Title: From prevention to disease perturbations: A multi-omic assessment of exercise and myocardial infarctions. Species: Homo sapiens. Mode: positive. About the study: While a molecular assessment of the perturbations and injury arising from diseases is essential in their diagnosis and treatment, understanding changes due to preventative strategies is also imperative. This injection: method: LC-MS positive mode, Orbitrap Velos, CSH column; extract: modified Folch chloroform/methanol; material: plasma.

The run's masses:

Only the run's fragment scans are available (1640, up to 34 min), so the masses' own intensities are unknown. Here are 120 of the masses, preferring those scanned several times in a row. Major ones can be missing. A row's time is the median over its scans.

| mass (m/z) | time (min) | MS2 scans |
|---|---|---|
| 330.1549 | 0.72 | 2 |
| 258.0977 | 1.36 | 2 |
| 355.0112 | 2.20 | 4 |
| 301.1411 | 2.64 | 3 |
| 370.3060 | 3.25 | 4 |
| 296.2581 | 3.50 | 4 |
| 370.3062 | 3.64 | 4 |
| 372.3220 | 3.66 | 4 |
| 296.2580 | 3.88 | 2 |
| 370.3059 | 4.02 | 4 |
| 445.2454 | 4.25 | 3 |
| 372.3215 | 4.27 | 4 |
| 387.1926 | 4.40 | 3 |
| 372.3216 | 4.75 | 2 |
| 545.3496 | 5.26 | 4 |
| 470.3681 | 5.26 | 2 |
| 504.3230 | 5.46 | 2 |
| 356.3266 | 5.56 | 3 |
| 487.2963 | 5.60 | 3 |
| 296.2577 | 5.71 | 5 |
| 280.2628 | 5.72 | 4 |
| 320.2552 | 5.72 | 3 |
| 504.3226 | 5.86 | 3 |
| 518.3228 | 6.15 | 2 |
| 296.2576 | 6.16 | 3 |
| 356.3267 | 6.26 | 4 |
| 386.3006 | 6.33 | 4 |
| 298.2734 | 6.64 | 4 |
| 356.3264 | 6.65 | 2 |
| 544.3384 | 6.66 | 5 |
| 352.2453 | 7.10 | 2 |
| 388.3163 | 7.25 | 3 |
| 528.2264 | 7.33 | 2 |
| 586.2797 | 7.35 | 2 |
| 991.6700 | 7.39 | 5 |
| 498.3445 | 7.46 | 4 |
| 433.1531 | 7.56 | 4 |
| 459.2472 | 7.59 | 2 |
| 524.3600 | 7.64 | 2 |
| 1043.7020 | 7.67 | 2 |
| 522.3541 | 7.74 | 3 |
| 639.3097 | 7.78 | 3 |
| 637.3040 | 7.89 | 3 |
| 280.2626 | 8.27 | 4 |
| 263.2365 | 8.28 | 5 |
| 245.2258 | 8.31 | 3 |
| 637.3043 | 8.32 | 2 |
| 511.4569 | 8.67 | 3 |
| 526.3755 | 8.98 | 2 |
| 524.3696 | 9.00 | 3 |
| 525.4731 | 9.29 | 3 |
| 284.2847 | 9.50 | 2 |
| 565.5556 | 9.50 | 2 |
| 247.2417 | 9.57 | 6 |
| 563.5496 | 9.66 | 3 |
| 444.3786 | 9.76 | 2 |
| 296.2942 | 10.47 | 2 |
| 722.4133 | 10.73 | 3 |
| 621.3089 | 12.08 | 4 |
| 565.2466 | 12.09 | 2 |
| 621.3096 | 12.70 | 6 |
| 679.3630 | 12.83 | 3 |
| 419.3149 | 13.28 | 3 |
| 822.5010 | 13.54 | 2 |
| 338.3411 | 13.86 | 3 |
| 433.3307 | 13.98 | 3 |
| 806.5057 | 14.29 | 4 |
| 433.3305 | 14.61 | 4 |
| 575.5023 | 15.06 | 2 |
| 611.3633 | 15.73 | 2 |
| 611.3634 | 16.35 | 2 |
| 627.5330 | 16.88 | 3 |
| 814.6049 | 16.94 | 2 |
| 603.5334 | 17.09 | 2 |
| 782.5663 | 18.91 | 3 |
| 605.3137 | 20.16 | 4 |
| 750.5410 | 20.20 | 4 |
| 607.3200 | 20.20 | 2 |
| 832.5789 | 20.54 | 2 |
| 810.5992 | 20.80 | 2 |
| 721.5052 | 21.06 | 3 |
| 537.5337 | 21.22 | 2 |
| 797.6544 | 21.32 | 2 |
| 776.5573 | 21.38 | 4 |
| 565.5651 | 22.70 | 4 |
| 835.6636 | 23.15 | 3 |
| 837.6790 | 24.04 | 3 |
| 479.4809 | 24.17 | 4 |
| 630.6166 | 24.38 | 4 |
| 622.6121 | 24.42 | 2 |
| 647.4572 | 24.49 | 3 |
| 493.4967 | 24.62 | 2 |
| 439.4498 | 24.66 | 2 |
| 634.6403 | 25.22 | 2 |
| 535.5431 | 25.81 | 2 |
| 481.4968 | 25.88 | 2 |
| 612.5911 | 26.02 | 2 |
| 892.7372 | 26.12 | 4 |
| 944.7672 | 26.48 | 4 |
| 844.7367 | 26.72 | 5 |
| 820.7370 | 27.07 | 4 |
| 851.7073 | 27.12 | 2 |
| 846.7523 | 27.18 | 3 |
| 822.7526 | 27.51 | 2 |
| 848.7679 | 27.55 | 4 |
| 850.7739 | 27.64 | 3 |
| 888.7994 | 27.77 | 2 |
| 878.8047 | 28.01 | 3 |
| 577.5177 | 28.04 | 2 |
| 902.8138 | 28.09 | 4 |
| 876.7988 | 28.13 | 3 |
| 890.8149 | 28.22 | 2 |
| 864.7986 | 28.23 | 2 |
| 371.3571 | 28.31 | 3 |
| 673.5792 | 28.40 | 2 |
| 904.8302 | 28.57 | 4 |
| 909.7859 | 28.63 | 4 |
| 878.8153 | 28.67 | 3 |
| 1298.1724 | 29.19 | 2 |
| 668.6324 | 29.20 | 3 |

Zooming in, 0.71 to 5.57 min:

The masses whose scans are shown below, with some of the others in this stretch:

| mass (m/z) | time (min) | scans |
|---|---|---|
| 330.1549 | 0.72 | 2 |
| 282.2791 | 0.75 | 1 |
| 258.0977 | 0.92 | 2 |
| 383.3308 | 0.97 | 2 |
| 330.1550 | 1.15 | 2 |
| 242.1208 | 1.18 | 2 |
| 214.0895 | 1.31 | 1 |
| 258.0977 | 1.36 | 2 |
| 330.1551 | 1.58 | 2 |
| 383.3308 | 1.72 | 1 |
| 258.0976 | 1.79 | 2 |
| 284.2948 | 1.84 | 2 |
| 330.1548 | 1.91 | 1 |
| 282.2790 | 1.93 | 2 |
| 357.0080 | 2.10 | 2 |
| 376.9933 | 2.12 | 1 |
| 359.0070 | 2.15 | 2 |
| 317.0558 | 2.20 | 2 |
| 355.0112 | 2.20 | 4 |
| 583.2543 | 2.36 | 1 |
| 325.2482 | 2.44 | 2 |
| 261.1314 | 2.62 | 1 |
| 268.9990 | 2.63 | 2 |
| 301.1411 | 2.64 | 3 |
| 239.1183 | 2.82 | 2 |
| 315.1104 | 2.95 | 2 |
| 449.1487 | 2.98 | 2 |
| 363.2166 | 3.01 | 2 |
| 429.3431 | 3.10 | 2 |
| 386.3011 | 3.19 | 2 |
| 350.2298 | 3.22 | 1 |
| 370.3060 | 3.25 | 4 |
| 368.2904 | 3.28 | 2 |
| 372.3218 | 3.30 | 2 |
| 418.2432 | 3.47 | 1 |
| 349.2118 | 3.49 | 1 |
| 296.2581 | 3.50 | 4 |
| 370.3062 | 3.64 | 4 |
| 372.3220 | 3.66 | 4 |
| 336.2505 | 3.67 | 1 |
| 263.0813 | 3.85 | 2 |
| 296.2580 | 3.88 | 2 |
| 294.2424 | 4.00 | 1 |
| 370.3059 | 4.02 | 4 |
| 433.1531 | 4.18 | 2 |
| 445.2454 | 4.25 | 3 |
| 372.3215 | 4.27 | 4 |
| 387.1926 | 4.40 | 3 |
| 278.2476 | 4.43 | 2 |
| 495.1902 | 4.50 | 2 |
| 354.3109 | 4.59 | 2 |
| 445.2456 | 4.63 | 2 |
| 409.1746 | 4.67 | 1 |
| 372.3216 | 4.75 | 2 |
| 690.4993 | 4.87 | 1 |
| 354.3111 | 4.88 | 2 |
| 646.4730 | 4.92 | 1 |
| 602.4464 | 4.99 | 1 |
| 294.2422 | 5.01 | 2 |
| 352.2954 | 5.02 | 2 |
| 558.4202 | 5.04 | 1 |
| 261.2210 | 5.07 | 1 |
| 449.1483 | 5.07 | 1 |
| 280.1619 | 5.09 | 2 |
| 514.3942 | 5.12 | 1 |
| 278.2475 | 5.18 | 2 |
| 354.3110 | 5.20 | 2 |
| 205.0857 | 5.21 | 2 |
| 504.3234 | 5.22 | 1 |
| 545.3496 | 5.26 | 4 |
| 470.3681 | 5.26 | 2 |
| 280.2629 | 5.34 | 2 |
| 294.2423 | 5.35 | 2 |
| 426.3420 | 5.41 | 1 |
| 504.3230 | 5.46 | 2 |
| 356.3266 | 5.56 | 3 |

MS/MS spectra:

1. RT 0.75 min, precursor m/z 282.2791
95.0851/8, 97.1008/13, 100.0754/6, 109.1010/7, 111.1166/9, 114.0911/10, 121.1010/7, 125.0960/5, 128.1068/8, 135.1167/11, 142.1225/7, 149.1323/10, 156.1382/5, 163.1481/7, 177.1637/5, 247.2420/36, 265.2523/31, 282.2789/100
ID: Tentatively the lipid FA 18:1 amide (C18H35NO, [M+H]+).
Assigned peaks: m/z 282.2789 C18H36NO+ precursor; m/z 265.2523 C18H33O+ (loss of NH3); m/z 247.2420 C18H31+ (loss of H2O + NH3); m/z 156.1382 C9H18NO+; m/z 149.1323 C11H17+; m/z 142.1225 C8H16NO+; m/z 135.1167 C10H15+; m/z 128.1068 C7H14NO+; m/z 125.0960 C8H13O+; m/z 121.1010 C9H13+; m/z 114.0911 C6H12NO+; m/z 111.1166 C8H15+; m/z 109.1010 C8H13+; m/z 100.0754 C5H10NO+; m/z 97.1008 C7H13+; m/z 95.0851 C7H11+

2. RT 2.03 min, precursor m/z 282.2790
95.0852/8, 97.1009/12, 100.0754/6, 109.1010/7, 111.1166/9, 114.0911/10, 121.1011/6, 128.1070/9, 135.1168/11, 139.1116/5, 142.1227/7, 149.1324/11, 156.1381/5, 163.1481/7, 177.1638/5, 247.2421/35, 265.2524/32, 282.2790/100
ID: Tentatively the lipid FA 18:1 amide (C18H35NO, [M+H]+).
Assigned peaks: m/z 282.2790 C18H36NO+ precursor; m/z 265.2524 C18H33O+ (loss of NH3); m/z 247.2421 C18H31+ (loss of H2O + NH3); m/z 156.1381 C9H18NO+; m/z 149.1324 C11H17+; m/z 142.1227 C8H16NO+; m/z 139.1116 C9H15O+; m/z 135.1168 C10H15+; m/z 128.1070 C7H14NO+; m/z 121.1011 C9H13+; m/z 114.0911 C6H12NO+; m/z 111.1166 C8H15+; m/z 109.1010 C8H13+; m/z 100.0754 C5H10NO+; m/z 97.1009 C7H13+; m/z 95.0852 C7H11+

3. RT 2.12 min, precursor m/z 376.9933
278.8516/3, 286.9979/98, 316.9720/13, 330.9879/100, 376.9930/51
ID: Losses from the precursor: CH2O2 to 330.9879, C2H4O2 to 316.9720. Tentative formulas, best first: C9H14O12PS+ 0.45. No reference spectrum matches.

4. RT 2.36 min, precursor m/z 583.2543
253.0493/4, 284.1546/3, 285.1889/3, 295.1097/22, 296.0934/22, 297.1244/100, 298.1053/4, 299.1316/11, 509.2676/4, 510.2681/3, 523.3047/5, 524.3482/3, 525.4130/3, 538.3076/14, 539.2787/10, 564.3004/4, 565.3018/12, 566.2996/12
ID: Best ion formula, uncertain: C33H35N4O6+.

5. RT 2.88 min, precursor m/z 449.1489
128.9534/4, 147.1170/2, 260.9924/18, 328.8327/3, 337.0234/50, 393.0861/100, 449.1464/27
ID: Losses from the precursor: C4H8 to 393.0861. Tentative formulas, best first: C20H25N4O6S+ 0.13. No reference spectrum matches.

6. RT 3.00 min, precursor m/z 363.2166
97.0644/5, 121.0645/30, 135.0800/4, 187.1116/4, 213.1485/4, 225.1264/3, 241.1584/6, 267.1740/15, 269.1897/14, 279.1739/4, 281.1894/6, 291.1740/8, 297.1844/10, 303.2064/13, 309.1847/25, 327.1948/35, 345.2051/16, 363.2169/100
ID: C21H30O5, seen as [M+H]+. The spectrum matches Hydrocortisone, OCC(=O)C1(O)CCC2C3CCC4=CC(=O)CCC4(C)C3C(O)CC21C (MSI level 2). Regioisomers cannot be ruled out by MS2. Class: Steroids and steroid derivatives.
Assigned peaks: m/z 363.2169 C21H31O5+ precursor; m/z 345.2051 C21H29O4+ (loss of H2O); m/z 327.1948 C21H27O3+ (loss of 2 H2O); m/z 309.1847 C21H25O2+ (loss of 3 H2O); m/z 297.1844 C20H25O2+; m/z 291.1740 C21H23O+; m/z 281.1894 C20H25O+; m/z 279.1739 C20H23O+; m/z 269.1897 C19H25O+ (loss of C2H6O4); m/z 267.1740 C19H23O+; m/z 241.1584 C17H21O+; m/z 187.1116 C13H15O+; m/z 135.0800 C9H11O+; m/z 121.0645 C8H9O+; m/z 97.0644 C6H9O+

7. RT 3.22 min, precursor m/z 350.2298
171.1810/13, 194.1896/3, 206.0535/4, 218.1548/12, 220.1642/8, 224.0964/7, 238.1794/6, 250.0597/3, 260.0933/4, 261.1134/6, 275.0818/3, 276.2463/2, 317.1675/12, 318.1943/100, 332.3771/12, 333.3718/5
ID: Best ion formula, uncertain: C18H33NNaO4+. This ion alone may not settle the call. Some main peaks are unassigned, so the spectrum may be mixed.

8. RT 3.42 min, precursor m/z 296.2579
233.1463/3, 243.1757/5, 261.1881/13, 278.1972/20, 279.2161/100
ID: Best ion formula, uncertain: C18H34NO2+. Some main peaks are unassigned, so the spectrum may be mixed.

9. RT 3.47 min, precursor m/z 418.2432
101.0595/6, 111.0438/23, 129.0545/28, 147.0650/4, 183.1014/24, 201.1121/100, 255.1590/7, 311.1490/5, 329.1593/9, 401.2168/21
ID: C20H32O8, [M+NH4]+: (AA-BD)2 cylic or an isomer (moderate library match). O=C1CCCCC(=O)OCCCCOC(=O)CCCCC(=O)OCCCCO1.
Assigned peaks: m/z 401.2168 C20H33O8+ (loss of NH3); m/z 255.1590 C14H23O4+; m/z 201.1121 C10H17O4+; m/z 183.1014 C10H15O3+; m/z 147.0650 C6H11O4+; m/z 129.0545 C6H9O3+; m/z 111.0438 C6H7O2+; m/z 101.0595 C5H9O2+

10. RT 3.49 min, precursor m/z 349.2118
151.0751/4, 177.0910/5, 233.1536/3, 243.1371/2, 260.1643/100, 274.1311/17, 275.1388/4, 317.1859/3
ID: Likely formula C19H28N2O4 ([M+H]+, ion C19H29N2O4+).
Assigned peaks: m/z 275.1388 C15H19N2O3+ (loss of C4H10O); m/z 274.1311 C15H18N2O3+•; m/z 260.1643 C16H22NO2+ (loss of C3H7NO2); m/z 177.0910 C11H13O2+; m/z 151.0751 C9H11O2+

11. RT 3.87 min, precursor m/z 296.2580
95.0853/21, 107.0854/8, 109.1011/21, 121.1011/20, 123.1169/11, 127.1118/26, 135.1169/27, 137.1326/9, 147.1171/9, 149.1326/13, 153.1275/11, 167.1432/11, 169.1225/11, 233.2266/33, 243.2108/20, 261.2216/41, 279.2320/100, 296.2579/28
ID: Ion formula C18H34NO2+; adduct and structure open.
Assigned peaks: m/z 296.2579 C18H34NO2+ precursor; m/z 279.2320 C18H31O2+ (loss of NH3); m/z 261.2216 C18H29O+ (loss of H2O + NH3); m/z 243.2108 C18H27+ (loss of 2 H2O + NH3); m/z 233.2266 C17H29+ (loss of CH5NO2); m/z 169.1225 C10H17O2+; m/z 167.1432 C11H19O+; m/z 153.1275 C10H17O+; m/z 149.1326 C11H17+; m/z 147.1171 C11H15+; m/z 137.1326 C10H17+; m/z 135.1169 C10H15+; m/z 127.1118 C8H15O+; m/z 123.1169 C9H15+; m/z 121.1011 C9H13+; m/z 109.1011 C8H13+; m/z 107.0854 C8H11+; m/z 95.0853 C7H11+

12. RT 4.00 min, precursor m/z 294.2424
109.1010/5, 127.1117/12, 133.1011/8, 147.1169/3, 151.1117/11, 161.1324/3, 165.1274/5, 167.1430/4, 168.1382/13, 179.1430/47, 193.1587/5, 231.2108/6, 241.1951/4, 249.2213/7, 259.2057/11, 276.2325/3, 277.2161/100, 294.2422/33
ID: Ion formula C18H32NO2+; adduct and structure open.
Assigned peaks: m/z 294.2422 C18H32NO2+ precursor; m/z 277.2161 C18H29O2+ (loss of NH3); m/z 259.2057 C18H27O+ (loss of H2O + NH3); m/z 249.2213 C17H29O+ (loss of CH3NO); m/z 241.1951 C18H25+ (loss of 2 H2O + NH3); m/z 231.2108 C17H27+ (loss of CH5NO2); m/z 193.1587 C13H21O+; m/z 179.1430 C12H19O+; m/z 168.1382 C10H18NO+; m/z 165.1274 C11H17O+; m/z 151.1117 C10H15O+; m/z 133.1011 C10H13+; m/z 127.1117 C8H15O+; m/z 109.1010 C8H13+

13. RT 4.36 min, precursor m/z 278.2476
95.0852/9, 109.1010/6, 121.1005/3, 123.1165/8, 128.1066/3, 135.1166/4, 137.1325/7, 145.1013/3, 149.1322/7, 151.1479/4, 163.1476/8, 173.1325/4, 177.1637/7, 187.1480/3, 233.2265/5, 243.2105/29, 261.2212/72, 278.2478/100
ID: Ion formula C18H32NO+; adduct and structure open.
Assigned peaks: m/z 278.2478 C18H32NO+ precursor; m/z 261.2212 C18H29O+ (loss of NH3); m/z 243.2105 C18H27+ (loss of H2O + NH3); m/z 233.2265 C17H29+ (loss of CH3NO); m/z 177.1637 C13H21+; m/z 163.1476 C12H19+; m/z 151.1479 C11H19+; m/z 149.1322 C11H17+; m/z 137.1325 C10H17+; m/z 135.1166 C10H15+; m/z 123.1165 C9H15+; m/z 121.1005 C9H13+; m/z 109.1010 C8H13+; m/z 95.0852 C7H11+

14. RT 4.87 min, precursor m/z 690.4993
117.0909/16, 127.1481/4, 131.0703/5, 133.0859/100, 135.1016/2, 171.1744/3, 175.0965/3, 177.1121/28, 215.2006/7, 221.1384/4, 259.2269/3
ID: [M+NH4]+ of C33H68O13; best candidate, uncertain: CCCCCCCCCOCCOCCOCCOCCOCCOCCOCCOCCOCCOCCOCCOCCO.
Ranked candidates for C33H68O13 [M+NH4]+: CCCCCCCCCOCCOCCOCCOCCOCCOCCOCCOCCOCCOCCOCCOCCO (0.68); something else (0.32)
Assigned peaks: m/z 215.2006 C13H27O2+; m/z 177.1121 C8H17O4+; m/z 133.0859 C6H13O3+; m/z 131.0703 C6H11O3+; m/z 117.0909 C6H13O2+

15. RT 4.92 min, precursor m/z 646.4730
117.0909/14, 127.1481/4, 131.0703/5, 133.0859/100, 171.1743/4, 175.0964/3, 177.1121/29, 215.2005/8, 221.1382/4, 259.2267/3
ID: [M+NH4]+ of C31H64O12; best candidate, uncertain: CCCCCCCCCOCCOCCOCCOCCOCCOCCOCCOCCOCCOCCOCCO. Class: Organooxygen compounds.
Ranked candidates for C31H64O12 [M+NH4]+: CCCCCCCCCOCCOCCOCCOCCOCCOCCOCCOCCOCCOCCOCCO (0.61); something else (0.39)
Assigned peaks: m/z 215.2005 C13H27O2+; m/z 177.1121 C8H17O4+; m/z 133.0859 C6H13O3+; m/z 131.0703 C6H11O3+; m/z 127.1481 C9H19+; m/z 117.0909 C6H13O2+

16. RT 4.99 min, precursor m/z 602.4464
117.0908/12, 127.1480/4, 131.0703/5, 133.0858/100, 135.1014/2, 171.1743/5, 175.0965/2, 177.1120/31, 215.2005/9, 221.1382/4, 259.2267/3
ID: [M+NH4]+ of C29H60O11; best candidate, uncertain: CCCCCCCCCOCCOCCOCCOCCOCCOCCOCCOCCOCCOCCO. Class: Organooxygen compounds.
Ranked candidates for C29H60O11 [M+NH4]+: CCCCCCCCCOCCOCCOCCOCCOCCOCCOCCOCCOCCOCCO (0.62); something else (0.38)
Assigned peaks: m/z 221.1382 C10H21O5+; m/z 215.2005 C13H27O2+; m/z 177.1120 C8H17O4+; m/z 171.1743 C11H23O+; m/z 133.0858 C6H13O3+; m/z 131.0703 C6H11O3+; m/z 127.1480 C9H19+; m/z 117.0908 C6H13O2+

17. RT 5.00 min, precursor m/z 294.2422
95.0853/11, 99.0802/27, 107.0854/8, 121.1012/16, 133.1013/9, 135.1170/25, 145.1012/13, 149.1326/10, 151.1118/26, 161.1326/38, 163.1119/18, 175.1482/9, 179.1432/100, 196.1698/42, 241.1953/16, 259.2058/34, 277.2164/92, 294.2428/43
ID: Ion formula C18H32NO2+; adduct and structure open.
Assigned peaks: m/z 294.2428 C18H32NO2+ precursor; m/z 277.2164 C18H29O2+ (loss of NH3); m/z 259.2058 C18H27O+ (loss of H2O + NH3); m/z 241.1953 C18H25+ (loss of 2 H2O + NH3); m/z 196.1698 C12H22NO+ (loss of C6H10O); m/z 179.1432 C12H19O+; m/z 175.1482 C13H19+; m/z 163.1119 C11H15O+; m/z 161.1326 C12H17+; m/z 151.1118 C10H15O+; m/z 149.1326 C11H17+; m/z 145.1012 C11H13+; m/z 135.1170 C10H15+; m/z 133.1013 C10H13+; m/z 121.1012 C9H13+; m/z 107.0854 C8H11+; m/z 99.0802 C6H11O+; m/z 95.0853 C7H11+

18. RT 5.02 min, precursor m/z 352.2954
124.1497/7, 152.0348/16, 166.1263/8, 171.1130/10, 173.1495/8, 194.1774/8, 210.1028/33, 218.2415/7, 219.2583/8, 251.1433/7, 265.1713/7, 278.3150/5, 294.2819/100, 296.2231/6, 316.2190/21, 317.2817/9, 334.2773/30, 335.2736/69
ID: Ion formula C20H38N3O2+; adduct and structure open. This scan alone may not settle the call.

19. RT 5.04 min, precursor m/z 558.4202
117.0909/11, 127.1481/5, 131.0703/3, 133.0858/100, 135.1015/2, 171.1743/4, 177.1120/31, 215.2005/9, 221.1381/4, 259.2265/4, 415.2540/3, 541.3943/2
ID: [M+NH4]+ of C27H56O10; best candidate, uncertain: CCCCCCCCCOCCOCCOCCOCCOCCOCCOCCOCCOCCO. Class: Organooxygen compounds.
Ranked candidates for C27H56O10 [M+NH4]+: CCCCCCCCCOCCOCCOCCOCCOCCOCCOCCOCCOCCO (0.62); something else (0.38)
Assigned peaks: m/z 259.2265 C15H31O3+; m/z 221.1381 C10H21O5+; m/z 215.2005 C13H27O2+; m/z 177.1120 C8H17O4+; m/z 171.1743 C11H23O+; m/z 133.0858 C6H13O3+; m/z 127.1481 C9H19+; m/z 117.0909 C6H13O2+

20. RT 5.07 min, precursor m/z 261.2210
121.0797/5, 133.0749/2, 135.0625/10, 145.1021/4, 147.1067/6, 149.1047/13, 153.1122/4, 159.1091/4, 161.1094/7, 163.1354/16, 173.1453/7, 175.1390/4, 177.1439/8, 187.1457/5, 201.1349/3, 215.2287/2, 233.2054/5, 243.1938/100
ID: Ion formula C18H29O+; adduct and structure open. This scan alone may not settle the call. Some main peaks are unassigned, so the spectrum may be mixed.

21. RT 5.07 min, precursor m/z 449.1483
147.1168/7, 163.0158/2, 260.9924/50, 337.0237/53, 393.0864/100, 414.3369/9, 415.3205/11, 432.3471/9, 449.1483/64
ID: Losses from the precursor: C4H8 to 393.0864. By mass alone: 147.1168 C11H15+. No formula scored well. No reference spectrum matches.

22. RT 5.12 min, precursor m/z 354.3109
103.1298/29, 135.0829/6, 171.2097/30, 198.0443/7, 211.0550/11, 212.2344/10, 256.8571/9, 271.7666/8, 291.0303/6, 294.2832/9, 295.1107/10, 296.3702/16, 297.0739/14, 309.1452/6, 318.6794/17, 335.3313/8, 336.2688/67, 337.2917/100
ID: Best ion formula, uncertain: C20H40N3O2+. This scan alone may not settle the call. Some main peaks are unassigned, so the spectrum may be mixed.

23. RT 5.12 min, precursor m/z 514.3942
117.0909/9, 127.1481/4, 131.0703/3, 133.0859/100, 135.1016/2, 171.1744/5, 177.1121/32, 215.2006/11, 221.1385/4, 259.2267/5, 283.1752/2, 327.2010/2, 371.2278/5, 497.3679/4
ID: [M+NH4]+ of C25H52O9; best candidate, uncertain: CCCCCCCCCOCCOCCOCCOCCOCCOCCOCCOCCO. Class: Organooxygen compounds.
Ranked candidates for C25H52O9 [M+NH4]+: CCCCCCCCCOCCOCCOCCOCCOCCOCCOCCOCCO (0.56); something else (0.44)
Assigned peaks: m/z 371.2278 C16H35O9+; m/z 259.2267 C15H31O3+; m/z 221.1385 C10H21O5+; m/z 215.2006 C13H27O2+; m/z 177.1121 C8H17O4+; m/z 171.1744 C11H23O+; m/z 133.0859 C6H13O3+; m/z 127.1481 C9H19+; m/z 117.0909 C6H13O2+

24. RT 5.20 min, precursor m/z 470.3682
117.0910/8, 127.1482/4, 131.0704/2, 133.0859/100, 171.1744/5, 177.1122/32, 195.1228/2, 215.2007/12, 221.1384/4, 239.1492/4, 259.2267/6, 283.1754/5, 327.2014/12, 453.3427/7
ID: [M+NH4]+ of C23H48O8; best candidate, uncertain: CCCCCCCCCOCCOCCOCCOCCOCCOCCOCCO. Class: Organooxygen compounds.
Ranked candidates for C23H48O8 [M+NH4]+: CCCCCCCCCOCCOCCOCCOCCOCCOCCOCCO (0.54); something else (0.46)
Assigned peaks: m/z 453.3427 C23H49O8+ (loss of NH3); m/z 327.2014 C14H31O8+; m/z 283.1754 C12H27O7+; m/z 239.1492 C10H23O6+; m/z 221.1384 C10H21O5+; m/z 215.2007 C13H27O2+; m/z 177.1122 C8H17O4+; m/z 171.1744 C11H23O+; m/z 133.0859 C6H13O3+; m/z 127.1482 C9H19+; m/z 117.0910 C6H13O2+

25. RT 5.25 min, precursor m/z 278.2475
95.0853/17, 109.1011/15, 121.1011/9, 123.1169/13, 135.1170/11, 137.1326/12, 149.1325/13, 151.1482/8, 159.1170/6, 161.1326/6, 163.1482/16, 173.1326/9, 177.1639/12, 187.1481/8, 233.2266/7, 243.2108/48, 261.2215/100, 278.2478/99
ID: Ion formula C18H32NO+; adduct and structure open.
Assigned peaks: m/z 278.2478 C18H32NO+ precursor; m/z 261.2215 C18H29O+ (loss of NH3); m/z 243.2108 C18H27+ (loss of H2O + NH3); m/z 233.2266 C17H29+ (loss of CH3NO); m/z 177.1639 C13H21+; m/z 163.1482 C12H19+; m/z 161.1326 C12H17+; m/z 151.1482 C11H19+; m/z 149.1325 C11H17+; m/z 137.1326 C10H17+; m/z 135.1170 C10H15+; m/z 123.1169 C9H15+; m/z 121.1011 C9H13+; m/z 109.1011 C8H13+; m/z 95.0853 C7H11+

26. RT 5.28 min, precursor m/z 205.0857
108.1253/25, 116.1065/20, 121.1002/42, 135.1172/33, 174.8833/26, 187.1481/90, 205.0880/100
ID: Best ion formula, uncertain: C12H13O3+. This scan alone may not settle the call.

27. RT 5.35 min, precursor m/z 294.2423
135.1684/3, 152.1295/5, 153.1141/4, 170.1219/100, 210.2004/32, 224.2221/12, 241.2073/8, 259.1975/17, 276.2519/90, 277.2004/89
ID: Ion formula C18H32NO2+; adduct and structure open. This scan alone may not settle the call. Some main peaks are unassigned, so the spectrum may be mixed.

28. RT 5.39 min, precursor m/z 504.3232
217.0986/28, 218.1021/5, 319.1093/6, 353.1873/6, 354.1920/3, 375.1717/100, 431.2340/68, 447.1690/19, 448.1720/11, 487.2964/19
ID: Best ion formula, uncertain: C29H47NO4P+.
Ranked candidates for C29H43O4P [M+NH4]+: CC(C)(C)c1cc2c(c(C(C)(C)C)c1)OP(=O)(O)Oc1c(cc(C(C)(C)C)cc1C(C)(C)C)C2 (0.47); something else (0.53)
Assigned peaks: m/z 487.2964 C29H44O4P+ (loss of NH3); m/z 431.2340 C25H36O4P+ (loss of C4H11N); m/z 375.1717 C21H28O4P+; m/z 353.1873 C19H30O4P+; m/z 319.1093 C17H20O4P+; m/z 217.0986 C10H18O3P+

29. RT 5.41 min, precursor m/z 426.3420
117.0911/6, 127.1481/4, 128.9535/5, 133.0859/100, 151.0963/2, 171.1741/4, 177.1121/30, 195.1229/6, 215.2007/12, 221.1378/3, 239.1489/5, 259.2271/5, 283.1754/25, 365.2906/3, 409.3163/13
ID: [M+NH4]+ of C21H44O7; best candidate, uncertain: CCCCCCCCCOCCOCCOCCOCCOCCOCCO. Class: Organooxygen compounds.
Ranked candidates for C21H44O7 [M+NH4]+: CCCCCCCCCOCCOCCOCCOCCOCCOCCO (0.53); CC(C)CCCCCCOCCOCCOCCOCCOCCOCCO (in silico) (0.03); something else (0.44)
Assigned peaks: m/z 409.3163 C21H45O7+ (loss of NH3); m/z 283.1754 C12H27O7+; m/z 239.1489 C10H23O6+; m/z 215.2007 C13H27O2+; m/z 195.1229 C8H19O5+; m/z 177.1121 C8H17O4+; m/z 133.0859 C6H13O3+; m/z 117.0911 C6H13O2+

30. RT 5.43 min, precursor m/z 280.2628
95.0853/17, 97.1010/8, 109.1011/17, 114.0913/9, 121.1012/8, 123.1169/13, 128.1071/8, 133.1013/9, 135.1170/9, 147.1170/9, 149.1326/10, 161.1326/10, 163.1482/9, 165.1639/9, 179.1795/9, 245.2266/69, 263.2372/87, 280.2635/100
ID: Probably FA 18:2 amide, C18H33NO, as [M+H]+.
Assigned peaks: m/z 280.2635 C18H34NO+ precursor; m/z 263.2372 C18H31O+ (loss of NH3); m/z 245.2266 C18H29+ (loss of H2O + NH3); m/z 179.1795 C13H23+; m/z 165.1639 C12H21+; m/z 163.1482 C12H19+; m/z 149.1326 C11H17+; m/z 147.1170 C11H15+; m/z 135.1170 C10H15+; m/z 133.1013 C10H13+; m/z 128.1071 C7H14NO+; m/z 123.1169 C9H15+; m/z 121.1012 C9H13+; m/z 114.0913 C6H12NO+; m/z 109.1011 C8H13+; m/z 97.1010 C7H13+; m/z 95.0853 C7H11+

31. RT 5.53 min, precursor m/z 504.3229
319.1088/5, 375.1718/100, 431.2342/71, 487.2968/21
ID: Best ion formula, uncertain: C29H47NO4P+.
Ranked candidates for C29H43O4P [M+NH4]+: CC(C)(C)c1cc2c(c(C(C)(C)C)c1)OP(=O)(O)Oc1c(cc(C(C)(C)C)cc1C(C)(C)C)C2 (0.47); something else (0.53)
Assigned peaks: m/z 487.2968 C29H44O4P+ (loss of NH3); m/z 431.2342 C25H36O4P+ (loss of C4H11N); m/z 375.1718 C21H28O4P+; m/z 319.1088 C17H20O4P+

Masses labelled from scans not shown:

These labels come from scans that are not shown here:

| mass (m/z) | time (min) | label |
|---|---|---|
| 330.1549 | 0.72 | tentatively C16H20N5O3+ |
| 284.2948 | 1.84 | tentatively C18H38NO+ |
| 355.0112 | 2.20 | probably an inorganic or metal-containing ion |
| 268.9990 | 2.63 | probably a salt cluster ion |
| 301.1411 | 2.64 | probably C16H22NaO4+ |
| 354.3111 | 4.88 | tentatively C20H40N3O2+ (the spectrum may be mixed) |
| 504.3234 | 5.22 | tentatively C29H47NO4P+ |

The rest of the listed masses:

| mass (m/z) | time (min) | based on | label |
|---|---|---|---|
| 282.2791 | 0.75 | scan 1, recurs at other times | tentatively FA 18:1 amide, C18H35NO [M+H]+, usually a lab contaminant (perhaps background, or a peak's tail) |
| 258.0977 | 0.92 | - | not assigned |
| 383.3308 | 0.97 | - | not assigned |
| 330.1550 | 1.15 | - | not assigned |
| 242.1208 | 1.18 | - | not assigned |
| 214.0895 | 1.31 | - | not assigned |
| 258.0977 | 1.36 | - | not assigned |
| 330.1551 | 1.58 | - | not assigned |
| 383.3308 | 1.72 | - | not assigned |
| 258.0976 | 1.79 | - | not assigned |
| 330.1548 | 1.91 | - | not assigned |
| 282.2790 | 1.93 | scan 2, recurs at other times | tentatively FA 18:1 amide, C18H35NO [M+H]+, usually a lab contaminant (perhaps background, or a peak's tail) |
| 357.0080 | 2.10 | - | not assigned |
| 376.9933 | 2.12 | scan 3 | not assigned |
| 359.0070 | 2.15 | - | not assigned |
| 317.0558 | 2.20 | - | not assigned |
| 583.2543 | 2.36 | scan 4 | tentatively C33H35N4O6+ |
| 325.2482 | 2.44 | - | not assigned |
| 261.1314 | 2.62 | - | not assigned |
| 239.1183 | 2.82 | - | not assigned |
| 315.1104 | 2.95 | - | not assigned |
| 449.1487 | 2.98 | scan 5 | not assigned |
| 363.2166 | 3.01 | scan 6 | putatively Hydrocortisone, C21H30O5 [M+H]+ |
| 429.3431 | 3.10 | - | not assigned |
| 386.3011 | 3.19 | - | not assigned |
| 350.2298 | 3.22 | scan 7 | tentatively C18H33NNaO4+ (the spectrum may be mixed) |
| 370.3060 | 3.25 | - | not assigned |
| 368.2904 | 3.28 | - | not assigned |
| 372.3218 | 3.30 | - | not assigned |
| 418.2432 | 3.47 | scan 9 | tentatively (AA-BD)2 cylic or an isomer, C20H32O8 [M+NH4]+, usually a lab contaminant |
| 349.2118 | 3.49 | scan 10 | probably C19H28N2O4 [M+H]+ |
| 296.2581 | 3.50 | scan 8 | tentatively C18H34NO2+ (the spectrum may be mixed) |
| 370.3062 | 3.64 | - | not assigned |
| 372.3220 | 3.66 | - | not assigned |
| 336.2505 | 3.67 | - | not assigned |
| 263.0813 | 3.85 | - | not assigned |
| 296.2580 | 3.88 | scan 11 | C18H34NO2+ |
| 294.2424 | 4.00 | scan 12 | C18H32NO2+ |
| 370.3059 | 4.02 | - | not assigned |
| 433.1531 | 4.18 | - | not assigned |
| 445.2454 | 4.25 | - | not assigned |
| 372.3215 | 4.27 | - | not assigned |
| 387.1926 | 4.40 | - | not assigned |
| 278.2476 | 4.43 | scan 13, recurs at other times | C18H32NO+ (perhaps background, or a peak's tail) |
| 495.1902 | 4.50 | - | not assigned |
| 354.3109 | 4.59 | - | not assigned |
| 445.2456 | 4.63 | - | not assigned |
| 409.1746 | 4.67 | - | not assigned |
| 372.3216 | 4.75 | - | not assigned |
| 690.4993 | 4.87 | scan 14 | tentatively CCCCCCCCCOCCOCCOCCOCCOCCOCCOCCOCCOCCOCCOCCOCCO, C33H68O13 [M+NH4]+, usually a lab contaminant |
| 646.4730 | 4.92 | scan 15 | tentatively CCCCCCCCCOCCOCCOCCOCCOCCOCCOCCOCCOCCOCCOCCO, C31H64O12 [M+NH4]+, usually a lab contaminant |
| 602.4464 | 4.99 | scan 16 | tentatively CCCCCCCCCOCCOCCOCCOCCOCCOCCOCCOCCOCCOCCO, C29H60O11 [M+NH4]+, usually a lab contaminant |
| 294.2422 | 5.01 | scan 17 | C18H32NO2+ |
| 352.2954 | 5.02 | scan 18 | probably C20H38N3O2+ |
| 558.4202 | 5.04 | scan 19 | tentatively CCCCCCCCCOCCOCCOCCOCCOCCOCCOCCOCCOCCO, C27H56O10 [M+NH4]+, usually a lab contaminant |
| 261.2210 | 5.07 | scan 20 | probably C18H29O+ (the spectrum may be mixed) |
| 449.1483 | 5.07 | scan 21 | not assigned |
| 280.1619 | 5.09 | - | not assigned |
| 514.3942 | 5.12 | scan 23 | tentatively CCCCCCCCCOCCOCCOCCOCCOCCOCCOCCOCCO, C25H52O9 [M+NH4]+, usually a lab contaminant |
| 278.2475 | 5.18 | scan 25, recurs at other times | C18H32NO+ (perhaps background, or a peak's tail) |
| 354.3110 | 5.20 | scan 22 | tentatively C20H40N3O2+ (the spectrum may be mixed) |
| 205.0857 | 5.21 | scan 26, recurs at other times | tentatively C12H13O3+ (perhaps background, or a peak's tail) |
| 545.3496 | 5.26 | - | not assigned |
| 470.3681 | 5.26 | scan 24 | tentatively CCCCCCCCCOCCOCCOCCOCCOCCOCCOCCO, C23H48O8 [M+NH4]+, usually a lab contaminant |
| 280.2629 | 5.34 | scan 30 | likely FA 18:2 amide, C18H33NO [M+H]+ |
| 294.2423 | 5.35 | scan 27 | probably C18H32NO2+ (the spectrum may be mixed) |
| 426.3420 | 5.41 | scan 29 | tentatively CCCCCCCCCOCCOCCOCCOCCOCCOCCO, C21H44O7 [M+NH4]+, usually a lab contaminant |
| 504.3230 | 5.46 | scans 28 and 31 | tentatively C29H47NO4P+ |
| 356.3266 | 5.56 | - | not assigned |